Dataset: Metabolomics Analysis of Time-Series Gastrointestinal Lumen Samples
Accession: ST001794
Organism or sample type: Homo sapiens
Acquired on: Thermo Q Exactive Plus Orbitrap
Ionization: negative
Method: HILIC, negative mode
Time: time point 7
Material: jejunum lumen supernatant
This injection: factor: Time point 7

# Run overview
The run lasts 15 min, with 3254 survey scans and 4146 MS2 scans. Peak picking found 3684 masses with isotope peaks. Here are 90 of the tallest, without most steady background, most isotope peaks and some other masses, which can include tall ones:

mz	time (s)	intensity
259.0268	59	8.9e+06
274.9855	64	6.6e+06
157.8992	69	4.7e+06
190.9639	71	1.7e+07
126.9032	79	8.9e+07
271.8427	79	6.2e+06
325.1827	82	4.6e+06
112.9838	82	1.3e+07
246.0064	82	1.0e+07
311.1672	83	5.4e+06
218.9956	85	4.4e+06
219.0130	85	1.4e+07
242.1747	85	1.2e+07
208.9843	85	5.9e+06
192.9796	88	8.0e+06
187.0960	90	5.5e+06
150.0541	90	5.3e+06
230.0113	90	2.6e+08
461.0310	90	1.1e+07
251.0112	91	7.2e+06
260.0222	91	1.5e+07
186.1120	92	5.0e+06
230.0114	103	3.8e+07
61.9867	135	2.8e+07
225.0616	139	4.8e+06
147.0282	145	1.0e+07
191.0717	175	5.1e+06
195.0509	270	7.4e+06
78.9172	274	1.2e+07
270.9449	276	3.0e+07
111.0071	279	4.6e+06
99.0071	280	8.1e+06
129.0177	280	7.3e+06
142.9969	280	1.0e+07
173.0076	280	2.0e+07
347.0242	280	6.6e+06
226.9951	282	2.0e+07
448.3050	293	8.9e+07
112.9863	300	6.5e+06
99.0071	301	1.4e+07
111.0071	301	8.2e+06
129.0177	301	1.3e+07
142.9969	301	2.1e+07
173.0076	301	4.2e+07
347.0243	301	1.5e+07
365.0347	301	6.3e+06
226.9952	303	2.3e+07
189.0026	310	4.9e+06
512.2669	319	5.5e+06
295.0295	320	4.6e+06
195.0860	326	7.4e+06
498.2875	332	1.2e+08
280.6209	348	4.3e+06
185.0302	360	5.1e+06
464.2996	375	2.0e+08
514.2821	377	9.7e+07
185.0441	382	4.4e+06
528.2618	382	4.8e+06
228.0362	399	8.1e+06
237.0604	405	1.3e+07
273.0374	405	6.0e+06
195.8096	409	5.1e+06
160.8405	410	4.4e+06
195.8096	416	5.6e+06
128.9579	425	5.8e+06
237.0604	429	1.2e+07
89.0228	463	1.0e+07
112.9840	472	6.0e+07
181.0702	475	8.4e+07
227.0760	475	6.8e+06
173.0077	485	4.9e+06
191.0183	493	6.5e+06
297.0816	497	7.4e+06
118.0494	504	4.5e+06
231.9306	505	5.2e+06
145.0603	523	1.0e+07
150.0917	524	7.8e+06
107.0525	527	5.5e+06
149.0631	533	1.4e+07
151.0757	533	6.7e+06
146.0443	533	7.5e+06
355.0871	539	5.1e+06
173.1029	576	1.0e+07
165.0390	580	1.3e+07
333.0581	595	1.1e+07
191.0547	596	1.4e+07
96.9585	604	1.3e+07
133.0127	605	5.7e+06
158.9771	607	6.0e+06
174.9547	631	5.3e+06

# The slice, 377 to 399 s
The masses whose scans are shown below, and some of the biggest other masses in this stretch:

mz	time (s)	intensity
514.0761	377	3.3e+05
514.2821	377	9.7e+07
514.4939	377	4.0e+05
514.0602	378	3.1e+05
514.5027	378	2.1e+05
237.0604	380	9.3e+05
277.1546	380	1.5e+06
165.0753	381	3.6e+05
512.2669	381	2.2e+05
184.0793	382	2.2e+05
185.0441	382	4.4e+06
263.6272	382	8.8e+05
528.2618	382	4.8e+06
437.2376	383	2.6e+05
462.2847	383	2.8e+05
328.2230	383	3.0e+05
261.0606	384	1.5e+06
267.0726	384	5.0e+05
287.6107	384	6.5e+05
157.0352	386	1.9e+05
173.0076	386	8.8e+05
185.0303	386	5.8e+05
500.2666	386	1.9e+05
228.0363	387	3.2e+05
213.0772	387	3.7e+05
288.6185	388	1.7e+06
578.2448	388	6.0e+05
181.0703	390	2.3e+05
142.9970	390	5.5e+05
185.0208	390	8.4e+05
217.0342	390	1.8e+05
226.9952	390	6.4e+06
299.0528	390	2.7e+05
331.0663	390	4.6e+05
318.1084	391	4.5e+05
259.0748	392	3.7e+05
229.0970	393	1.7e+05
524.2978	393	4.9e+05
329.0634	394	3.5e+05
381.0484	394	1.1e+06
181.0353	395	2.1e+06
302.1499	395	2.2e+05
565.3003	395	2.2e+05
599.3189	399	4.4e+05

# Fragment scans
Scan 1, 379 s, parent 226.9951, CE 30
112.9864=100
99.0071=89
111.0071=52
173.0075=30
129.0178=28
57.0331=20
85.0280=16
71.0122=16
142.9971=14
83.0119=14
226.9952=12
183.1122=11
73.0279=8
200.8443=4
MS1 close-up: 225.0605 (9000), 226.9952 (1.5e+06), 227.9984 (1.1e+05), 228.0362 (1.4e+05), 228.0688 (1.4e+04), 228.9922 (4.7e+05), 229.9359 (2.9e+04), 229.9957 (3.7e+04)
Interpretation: C6H8ClO7-; most likely C6H9ClO7 as [M-H]-. No structure assigned.
Fragment ions: 226.9952 precursor | 173.0075 C6H5O6- | 142.9971 C5H3O5- | 129.0178 C5H5O4- (loss of CH3ClO3) | 112.9864 C4HO4- | 111.0071 C5H3O3- | 99.0071 C4H3O3- | 85.0280 C4H5O2- | 83.0119 C4H3O2- | 73.0279 C3H5O2- | 71.0122 C3H3O2- | 57.0331 C3H5O-
Chance of each structure: O=C1OC(C(O)CO)C2(O)OC12O as [M+Cl]-: 8% | 5-[(1S)-1,2-dihydroxyethyl]-4-hydroperoxyoxolane-2,3-dione, O=C1OC(C(O)CO)C(OO)C1=O as [M+Cl]-: 7% | 5-[(1S)-1,2-dihydroxyethyl]-3,3-dihydroxyoxolane-2,4-dione, O=C1OC(C(O)CO)C(=O)C1(O)O as [M+Cl]-: 6% | O=C(O)C(O)C(O)C(Cl)C(O)C(=O)O as [M-H]- (in silico): 4% | other: 75%

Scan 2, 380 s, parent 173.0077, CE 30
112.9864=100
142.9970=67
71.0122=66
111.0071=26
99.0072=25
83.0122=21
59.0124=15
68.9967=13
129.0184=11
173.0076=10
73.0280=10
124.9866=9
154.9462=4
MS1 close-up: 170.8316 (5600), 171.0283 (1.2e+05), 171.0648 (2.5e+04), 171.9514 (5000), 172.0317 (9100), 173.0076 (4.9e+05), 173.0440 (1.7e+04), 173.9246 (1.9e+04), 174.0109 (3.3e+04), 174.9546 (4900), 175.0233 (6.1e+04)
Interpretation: [M-H]-, C6H6O6, C1(=O)C(=O)C(=O)OC1C(O)CO, Dehydroascorbic acid [level 2]. (Organoheterocyclic compounds > Lactones).
Fragment ions: 173.0076 precursor | 142.9970 C5H3O5- (loss of CH2O) | 129.0184 C5H5O4- (loss of CO2) | 112.9864 C4HO4- from *C1OC(=O)C(=O)C1=O | 111.0071 C5H3O3- (loss of CH2O3) | 99.0072 C4H3O3- (loss of C2H2O3) | 83.0122 C4H3O2- (loss of C2H2O4) | 73.0280 C3H5O2- (loss of C3O4) | 71.0122 C3H3O2- | 68.9967 C3HO2- | 59.0124 C2H3O2- acetate or sugar cross-ring ion

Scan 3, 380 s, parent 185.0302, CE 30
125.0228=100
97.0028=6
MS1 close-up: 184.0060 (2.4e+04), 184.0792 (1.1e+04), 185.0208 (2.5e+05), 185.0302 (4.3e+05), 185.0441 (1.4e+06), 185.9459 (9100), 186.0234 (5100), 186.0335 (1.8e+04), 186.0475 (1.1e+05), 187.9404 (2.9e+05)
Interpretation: Tentative composition C5H5N4O4-. The spectrum may be mixed.
Fragment ions: 97.0028 C3HN2O2- (loss of C2H4N2O2)
Chance of each structure for C5H6N4O4 [M-H]-: NC(=O)C(=O)NC1NC(=O)NC1=O (in silico): 9% | 5-hydroxy-3,4,7,9-tetrahydropurine-2,6,8-trione, O=C1NC(=O)C2(O)NC(=O)NC2N1: 5% | O=C1NC(=O)C2(N1)NC(=O)NC2O (in silico): 3% | other: 83%

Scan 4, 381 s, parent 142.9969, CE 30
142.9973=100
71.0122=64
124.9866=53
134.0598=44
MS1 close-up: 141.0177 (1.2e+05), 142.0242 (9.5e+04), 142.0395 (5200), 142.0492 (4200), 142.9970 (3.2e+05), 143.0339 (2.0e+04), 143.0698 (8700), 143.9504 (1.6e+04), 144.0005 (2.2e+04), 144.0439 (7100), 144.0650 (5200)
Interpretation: Tentative composition C5H3O5-.
Fragment ions: 142.9973 precursor | 71.0122 C3H3O2- (loss of C2O3)

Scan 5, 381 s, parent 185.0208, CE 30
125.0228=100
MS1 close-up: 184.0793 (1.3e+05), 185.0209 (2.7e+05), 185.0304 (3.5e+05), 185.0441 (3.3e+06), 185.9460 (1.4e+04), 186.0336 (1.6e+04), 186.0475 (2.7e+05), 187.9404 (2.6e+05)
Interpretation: Formula candidates: C6H5N2O5- 0.21. The spectrum may be mixed.

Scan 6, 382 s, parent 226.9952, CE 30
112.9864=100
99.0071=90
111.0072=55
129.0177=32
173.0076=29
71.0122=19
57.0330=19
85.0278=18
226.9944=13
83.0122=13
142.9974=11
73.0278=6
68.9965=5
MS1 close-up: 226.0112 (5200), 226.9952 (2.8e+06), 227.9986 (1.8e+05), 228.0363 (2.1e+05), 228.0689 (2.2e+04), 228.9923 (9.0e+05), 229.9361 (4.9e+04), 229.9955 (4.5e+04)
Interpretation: C6H8ClO7-; most likely C6H9ClO7 as [M-H]-. No structure assigned.
Fragment ions: 226.9944 precursor | 173.0076 C6H5O6- | 142.9974 C5H3O5- | 129.0177 C5H5O4- (loss of CH3ClO3) | 112.9864 C4HO4- | 111.0072 C5H3O3- | 99.0071 C4H3O3- | 85.0278 C4H5O2- | 83.0122 C4H3O2- | 73.0278 C3H5O2- | 71.0122 C3H3O2- | 68.9965 C3HO2- | 57.0330 C3H5O-
Chance of each structure: O=C1OC(C(O)CO)C2(O)OC12O as [M+Cl]-: 8% | 5-[(1S)-1,2-dihydroxyethyl]-4-hydroperoxyoxolane-2,3-dione, O=C1OC(C(O)CO)C(OO)C1=O as [M+Cl]-: 7% | 5-[(1S)-1,2-dihydroxyethyl]-3,3-dihydroxyoxolane-2,4-dione, O=C1OC(C(O)CO)C(=O)C1(O)O as [M+Cl]-: 6% | O=C(O)C(O)C(O)C(Cl)C(O)C(=O)O as [M-H]- (in silico): 4% | other: 75%

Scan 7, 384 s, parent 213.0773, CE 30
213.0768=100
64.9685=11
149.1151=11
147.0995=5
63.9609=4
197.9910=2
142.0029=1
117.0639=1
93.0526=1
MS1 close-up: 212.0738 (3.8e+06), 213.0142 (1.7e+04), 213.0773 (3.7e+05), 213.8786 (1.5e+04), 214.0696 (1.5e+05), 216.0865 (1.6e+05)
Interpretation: Formula candidates: C7H17O5S- 0.33. By mass alone: 149.1151 C7H17O3-.

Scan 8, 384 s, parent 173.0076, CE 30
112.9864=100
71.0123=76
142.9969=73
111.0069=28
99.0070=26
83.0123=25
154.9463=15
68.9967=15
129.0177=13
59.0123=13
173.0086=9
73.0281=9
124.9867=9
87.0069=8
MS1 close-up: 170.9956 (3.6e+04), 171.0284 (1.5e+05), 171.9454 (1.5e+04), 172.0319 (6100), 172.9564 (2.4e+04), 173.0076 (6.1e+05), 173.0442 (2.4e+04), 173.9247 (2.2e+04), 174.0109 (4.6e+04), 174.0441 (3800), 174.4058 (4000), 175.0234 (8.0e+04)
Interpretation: Dehydroascorbic acid, C6H6O6, [M-H]-, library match (level 2). SMILES O=C1OC(C(O)CO)C(=O)C1=O. Belongs to Lactones.
Fragment ions: 173.0086 precursor | 142.9969 C5H3O5- (loss of CH2O) | 129.0177 C5H5O4- (loss of CO2) | 112.9864 C4HO4- from *C1OC(=O)C(=O)C1=O | 111.0069 C5H3O3- (loss of CH2O3) | 99.0070 C4H3O3- (loss of C2H2O3) | 87.0069 C3H3O3- (loss of C3H2O3) | 83.0123 C4H3O2- (loss of C2H2O4) | 73.0281 C3H5O2- (loss of C3O4) | 71.0123 C3H3O2- | 68.9967 C3HO2- | 59.0123 C2H3O2- acetate or sugar cross-ring ion

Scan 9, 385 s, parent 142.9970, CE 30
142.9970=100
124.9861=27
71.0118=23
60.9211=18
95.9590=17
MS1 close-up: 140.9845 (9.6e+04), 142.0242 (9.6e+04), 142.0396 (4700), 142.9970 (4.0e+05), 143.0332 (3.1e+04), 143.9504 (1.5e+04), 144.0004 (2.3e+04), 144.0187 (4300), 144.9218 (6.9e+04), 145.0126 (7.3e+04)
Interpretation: Tentative composition C5H3O5-. This scan alone may not settle the call.
Fragment ions: 142.9970 precursor | 71.0118 C3H3O2- (loss of C2O3)

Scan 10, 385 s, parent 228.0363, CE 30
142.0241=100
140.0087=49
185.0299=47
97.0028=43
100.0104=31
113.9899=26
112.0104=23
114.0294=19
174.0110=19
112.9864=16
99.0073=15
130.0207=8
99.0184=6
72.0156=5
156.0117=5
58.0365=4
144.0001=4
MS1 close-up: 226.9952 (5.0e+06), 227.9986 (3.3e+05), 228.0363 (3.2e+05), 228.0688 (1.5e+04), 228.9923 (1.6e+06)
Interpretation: Tentative composition C6H6N5O5-. The spectrum may be mixed.
Fragment ions: 185.0299 C5H5N4O4- (loss of HNCO) | 142.0241 C4H4N3O3- (loss of C2H2N2O2) | 140.0087 C4H2N3O3- (loss of C2H4N2O2) | 114.0294 C3H4N3O2- | 99.0184 C3H3N2O2- | 97.0028 C3HN2O2-

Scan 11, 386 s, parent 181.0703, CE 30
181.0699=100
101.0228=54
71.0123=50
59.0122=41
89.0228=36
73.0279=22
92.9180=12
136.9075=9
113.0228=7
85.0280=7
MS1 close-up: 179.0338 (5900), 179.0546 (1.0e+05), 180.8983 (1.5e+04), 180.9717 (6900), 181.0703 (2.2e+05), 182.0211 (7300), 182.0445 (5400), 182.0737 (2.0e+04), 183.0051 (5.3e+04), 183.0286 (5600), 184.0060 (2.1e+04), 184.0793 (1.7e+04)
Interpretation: Formula C6H14O6, ion [M-H]-. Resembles Mannitol (OCC(O)C(O)C(O)C(O)CO) but not peak for peak; possibly an isomer. Class: Organooxygen compounds.
Fragment ions: 181.0699 precursor | 101.0228 C4H5O3- | 89.0228 C3H5O3- (loss of C3H8O3) | 73.0279 C3H5O2- | 71.0123 C3H3O2- | 59.0122 C2H3O2-

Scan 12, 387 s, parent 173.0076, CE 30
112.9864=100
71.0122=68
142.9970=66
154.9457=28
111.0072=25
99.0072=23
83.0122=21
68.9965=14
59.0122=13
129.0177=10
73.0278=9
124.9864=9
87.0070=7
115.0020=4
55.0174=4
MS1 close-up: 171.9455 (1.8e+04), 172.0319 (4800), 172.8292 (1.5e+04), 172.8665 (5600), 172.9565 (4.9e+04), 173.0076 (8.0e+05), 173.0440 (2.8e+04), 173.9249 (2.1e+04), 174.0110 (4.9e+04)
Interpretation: Putatively Dehydroascorbic acid (C6H6O6, [M-H]-): O=C1OC(C(O)CO)C(=O)C1=O. Compound class: Lactones.
Fragment ions: 142.9970 C5H3O5- (loss of CH2O) | 129.0177 C5H5O4- (loss of CO2) | 115.0020 C4H3O4- (loss of C2H2O2) | 112.9864 C4HO4- from *C1OC(=O)C(=O)C1=O | 111.0072 C5H3O3- (loss of CH2O3) | 99.0072 C4H3O3- (loss of C2H2O3) | 87.0070 C3H3O3- (loss of C3H2O3) | 83.0122 C4H3O2- (loss of C2H2O4) | 73.0278 C3H5O2- (loss of C3O4) | 71.0122 C3H3O2- | 68.9965 C3HO2- | 59.0122 C2H3O2- acetate or sugar cross-ring ion | 55.0174 C3H3O-

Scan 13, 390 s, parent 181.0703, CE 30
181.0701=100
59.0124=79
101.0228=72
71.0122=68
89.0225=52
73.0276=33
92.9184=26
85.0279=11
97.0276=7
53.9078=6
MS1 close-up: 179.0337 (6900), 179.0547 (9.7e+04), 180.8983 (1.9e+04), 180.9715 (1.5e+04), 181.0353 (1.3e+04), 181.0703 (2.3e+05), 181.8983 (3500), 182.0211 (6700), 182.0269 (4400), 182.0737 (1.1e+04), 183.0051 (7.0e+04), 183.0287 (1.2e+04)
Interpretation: [M-H]- of C6H14O6. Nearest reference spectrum Mannitol, OCC(O)C(O)C(O)C(O)CO; the fit is partial, so an isomer is as likely. Belongs to Organooxygen compounds.
Fragment ions: 181.0701 precursor | 101.0228 C4H5O3- | 89.0225 C3H5O3- (loss of C3H8O3) | 73.0276 C3H5O2- | 71.0122 C3H3O2- | 59.0124 C2H3O2-

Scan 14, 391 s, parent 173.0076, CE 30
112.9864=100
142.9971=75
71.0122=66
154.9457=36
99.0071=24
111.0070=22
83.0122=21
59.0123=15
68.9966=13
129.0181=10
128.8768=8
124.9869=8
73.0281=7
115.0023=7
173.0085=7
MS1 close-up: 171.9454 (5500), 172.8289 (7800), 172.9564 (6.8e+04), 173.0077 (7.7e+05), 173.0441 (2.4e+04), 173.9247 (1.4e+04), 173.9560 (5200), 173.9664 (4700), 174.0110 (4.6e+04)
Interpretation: Level 2: Dehydroascorbic acid | C6H6O6 | [M-H]- | O=C1OC(C(O)CO)C(=O)C1=O. Belongs to Lactones.
Fragment ions: 173.0085 precursor | 142.9971 C5H3O5- (loss of CH2O) | 129.0181 C5H5O4- (loss of CO2) | 115.0023 C4H3O4- (loss of C2H2O2) | 112.9864 C4HO4- from *C1OC(=O)C(=O)C1=O | 111.0070 C5H3O3- (loss of CH2O3) | 99.0071 C4H3O3- (loss of C2H2O3) | 83.0122 C4H3O2- (loss of C2H2O4) | 73.0281 C3H5O2- (loss of C3O4) | 71.0122 C3H3O2- | 68.9966 C3HO2- | 59.0123 C2H3O2- acetate or sugar cross-ring ion

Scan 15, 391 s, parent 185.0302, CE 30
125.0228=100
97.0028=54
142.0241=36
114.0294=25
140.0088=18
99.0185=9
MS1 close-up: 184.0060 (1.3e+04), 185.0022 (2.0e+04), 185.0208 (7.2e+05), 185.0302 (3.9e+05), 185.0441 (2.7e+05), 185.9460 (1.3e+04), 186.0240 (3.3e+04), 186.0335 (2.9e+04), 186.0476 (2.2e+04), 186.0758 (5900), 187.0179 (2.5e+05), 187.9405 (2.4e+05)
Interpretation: C5H5N4O4-; most likely C5H6N4O4 as [M-H]-. No structure assigned. The spectrum may be mixed.
Fragment ions: 142.0241 C4H4N3O3- (loss of HNCO) | 140.0088 C4H2N3O3- (loss of CH3NO) | 114.0294 C3H4N3O2- (loss of C2HNO2) | 99.0185 C3H3N2O2- (loss of C2H2N2O2) | 97.0028 C3HN2O2- (loss of C2H4N2O2)
Chance of each structure for C5H6N4O4 [M-H]-: NC(=O)C(=O)NC1NC(=O)NC1=O (in silico): 9% | 5-hydroxy-3,4,7,9-tetrahydropurine-2,6,8-trione, O=C1NC(=O)C2(O)NC(=O)NC2N1: 5% | O=C1NC(=O)C2(N1)NC(=O)NC2O (in silico): 3% | other: 83%

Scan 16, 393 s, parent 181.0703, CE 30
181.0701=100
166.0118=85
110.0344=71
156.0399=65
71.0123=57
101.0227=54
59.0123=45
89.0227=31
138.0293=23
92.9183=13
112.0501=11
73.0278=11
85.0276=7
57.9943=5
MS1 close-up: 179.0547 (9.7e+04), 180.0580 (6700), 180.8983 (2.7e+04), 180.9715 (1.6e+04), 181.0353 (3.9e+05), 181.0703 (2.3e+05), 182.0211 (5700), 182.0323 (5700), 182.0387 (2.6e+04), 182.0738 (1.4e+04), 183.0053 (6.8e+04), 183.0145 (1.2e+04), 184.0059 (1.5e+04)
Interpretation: Composition C6H13O6-; not identified further. The spectrum may be mixed.
Fragment ions: 181.0701 precursor | 101.0227 C4H5O3- | 89.0227 C3H5O3- (loss of C3H8O3) | 85.0276 C4H5O2- | 73.0278 C3H5O2- | 71.0123 C3H3O2- | 59.0123 C2H3O2-

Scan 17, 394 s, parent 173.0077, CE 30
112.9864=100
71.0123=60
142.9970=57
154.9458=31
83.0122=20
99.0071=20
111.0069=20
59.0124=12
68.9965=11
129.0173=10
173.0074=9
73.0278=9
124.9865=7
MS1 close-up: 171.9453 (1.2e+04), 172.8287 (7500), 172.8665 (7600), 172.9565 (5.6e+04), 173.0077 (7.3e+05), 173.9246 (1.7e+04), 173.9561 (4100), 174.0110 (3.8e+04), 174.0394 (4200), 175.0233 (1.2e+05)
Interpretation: Putatively Dehydroascorbic acid (C6H6O6, [M-H]-): O=C1OC(C(O)CO)C(=O)C1=O. (Organoheterocyclic compounds / Lactones).
Fragment ions: 173.0074 precursor | 142.9970 C5H3O5- (loss of CH2O) | 129.0173 C5H5O4- (loss of CO2) | 112.9864 C4HO4- from *C1OC(=O)C(=O)C1=O | 111.0069 C5H3O3- (loss of CH2O3) | 99.0071 C4H3O3- (loss of C2H2O3) | 83.0122 C4H3O2- (loss of C2H2O4) | 73.0278 C3H5O2- (loss of C3O4) | 71.0123 C3H3O2- | 68.9965 C3HO2- | 59.0124 C2H3O2- acetate or sugar cross-ring ion

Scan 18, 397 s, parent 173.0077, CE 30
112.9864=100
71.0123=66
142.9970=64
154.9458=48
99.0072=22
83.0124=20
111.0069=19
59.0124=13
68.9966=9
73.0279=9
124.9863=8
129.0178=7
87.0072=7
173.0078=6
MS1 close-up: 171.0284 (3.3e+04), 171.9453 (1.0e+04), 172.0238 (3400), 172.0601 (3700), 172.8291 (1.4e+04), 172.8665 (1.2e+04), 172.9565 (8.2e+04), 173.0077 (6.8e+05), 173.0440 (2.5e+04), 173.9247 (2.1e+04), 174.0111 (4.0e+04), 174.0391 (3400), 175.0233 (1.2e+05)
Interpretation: C6H6O6, seen as [M-H]-. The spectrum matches Dehydroascorbic acid, O=C1OC(C(O)CO)C(=O)C1=O (MSI level 2). Class: Lactones.
Fragment ions: 173.0078 precursor | 142.9970 C5H3O5- (loss of CH2O) | 129.0178 C5H5O4- (loss of CO2) | 112.9864 C4HO4- from *C1OC(=O)C(=O)C1=O | 111.0069 C5H3O3- (loss of CH2O3) | 99.0072 C4H3O3- (loss of C2H2O3) | 87.0072 C3H3O3- (loss of C3H2O3) | 83.0124 C4H3O2- (loss of C2H2O4) | 73.0279 C3H5O2- (loss of C3O4) | 71.0123 C3H3O2- | 68.9966 C3HO2- | 59.0124 C2H3O2- acetate or sugar cross-ring ion

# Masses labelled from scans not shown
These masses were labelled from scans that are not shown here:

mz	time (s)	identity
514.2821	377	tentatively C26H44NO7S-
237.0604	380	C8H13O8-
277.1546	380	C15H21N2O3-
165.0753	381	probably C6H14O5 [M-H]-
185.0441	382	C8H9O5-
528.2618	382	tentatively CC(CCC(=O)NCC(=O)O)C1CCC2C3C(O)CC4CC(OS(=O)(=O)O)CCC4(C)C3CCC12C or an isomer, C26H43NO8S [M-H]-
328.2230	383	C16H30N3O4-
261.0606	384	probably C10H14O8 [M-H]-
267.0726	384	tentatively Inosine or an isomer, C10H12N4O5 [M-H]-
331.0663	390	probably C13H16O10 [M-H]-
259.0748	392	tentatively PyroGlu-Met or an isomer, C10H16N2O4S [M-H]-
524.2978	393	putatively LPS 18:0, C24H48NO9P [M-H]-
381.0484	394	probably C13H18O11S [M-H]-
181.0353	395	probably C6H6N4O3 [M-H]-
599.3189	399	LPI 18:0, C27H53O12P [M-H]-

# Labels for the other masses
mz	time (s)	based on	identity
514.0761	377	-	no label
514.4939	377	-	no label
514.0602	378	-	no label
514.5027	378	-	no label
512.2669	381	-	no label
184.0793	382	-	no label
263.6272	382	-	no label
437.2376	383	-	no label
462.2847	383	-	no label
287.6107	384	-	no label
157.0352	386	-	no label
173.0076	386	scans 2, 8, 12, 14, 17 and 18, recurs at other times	putatively Dehydroascorbic acid, C6H6O6 [M-H]- (perhaps background, or a peak's tail)
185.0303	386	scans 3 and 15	probably C5H6N4O4 [M-H]- (the spectrum may be mixed)
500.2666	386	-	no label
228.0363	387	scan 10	tentatively C6H6N5O5- (the spectrum may be mixed)
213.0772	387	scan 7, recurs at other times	no label (perhaps background, or a peak's tail)
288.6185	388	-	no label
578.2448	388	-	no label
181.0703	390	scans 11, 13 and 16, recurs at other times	tentatively Mannitol or an isomer, C6H14O6 [M-H]- (perhaps background, or a peak's tail)
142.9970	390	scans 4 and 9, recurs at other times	tentatively C5H3O5- (perhaps background, or a peak's tail)
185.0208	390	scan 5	no label
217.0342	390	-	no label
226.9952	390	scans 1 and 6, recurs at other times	probably C6H9ClO7 [M-H]- (perhaps background, or a peak's tail)
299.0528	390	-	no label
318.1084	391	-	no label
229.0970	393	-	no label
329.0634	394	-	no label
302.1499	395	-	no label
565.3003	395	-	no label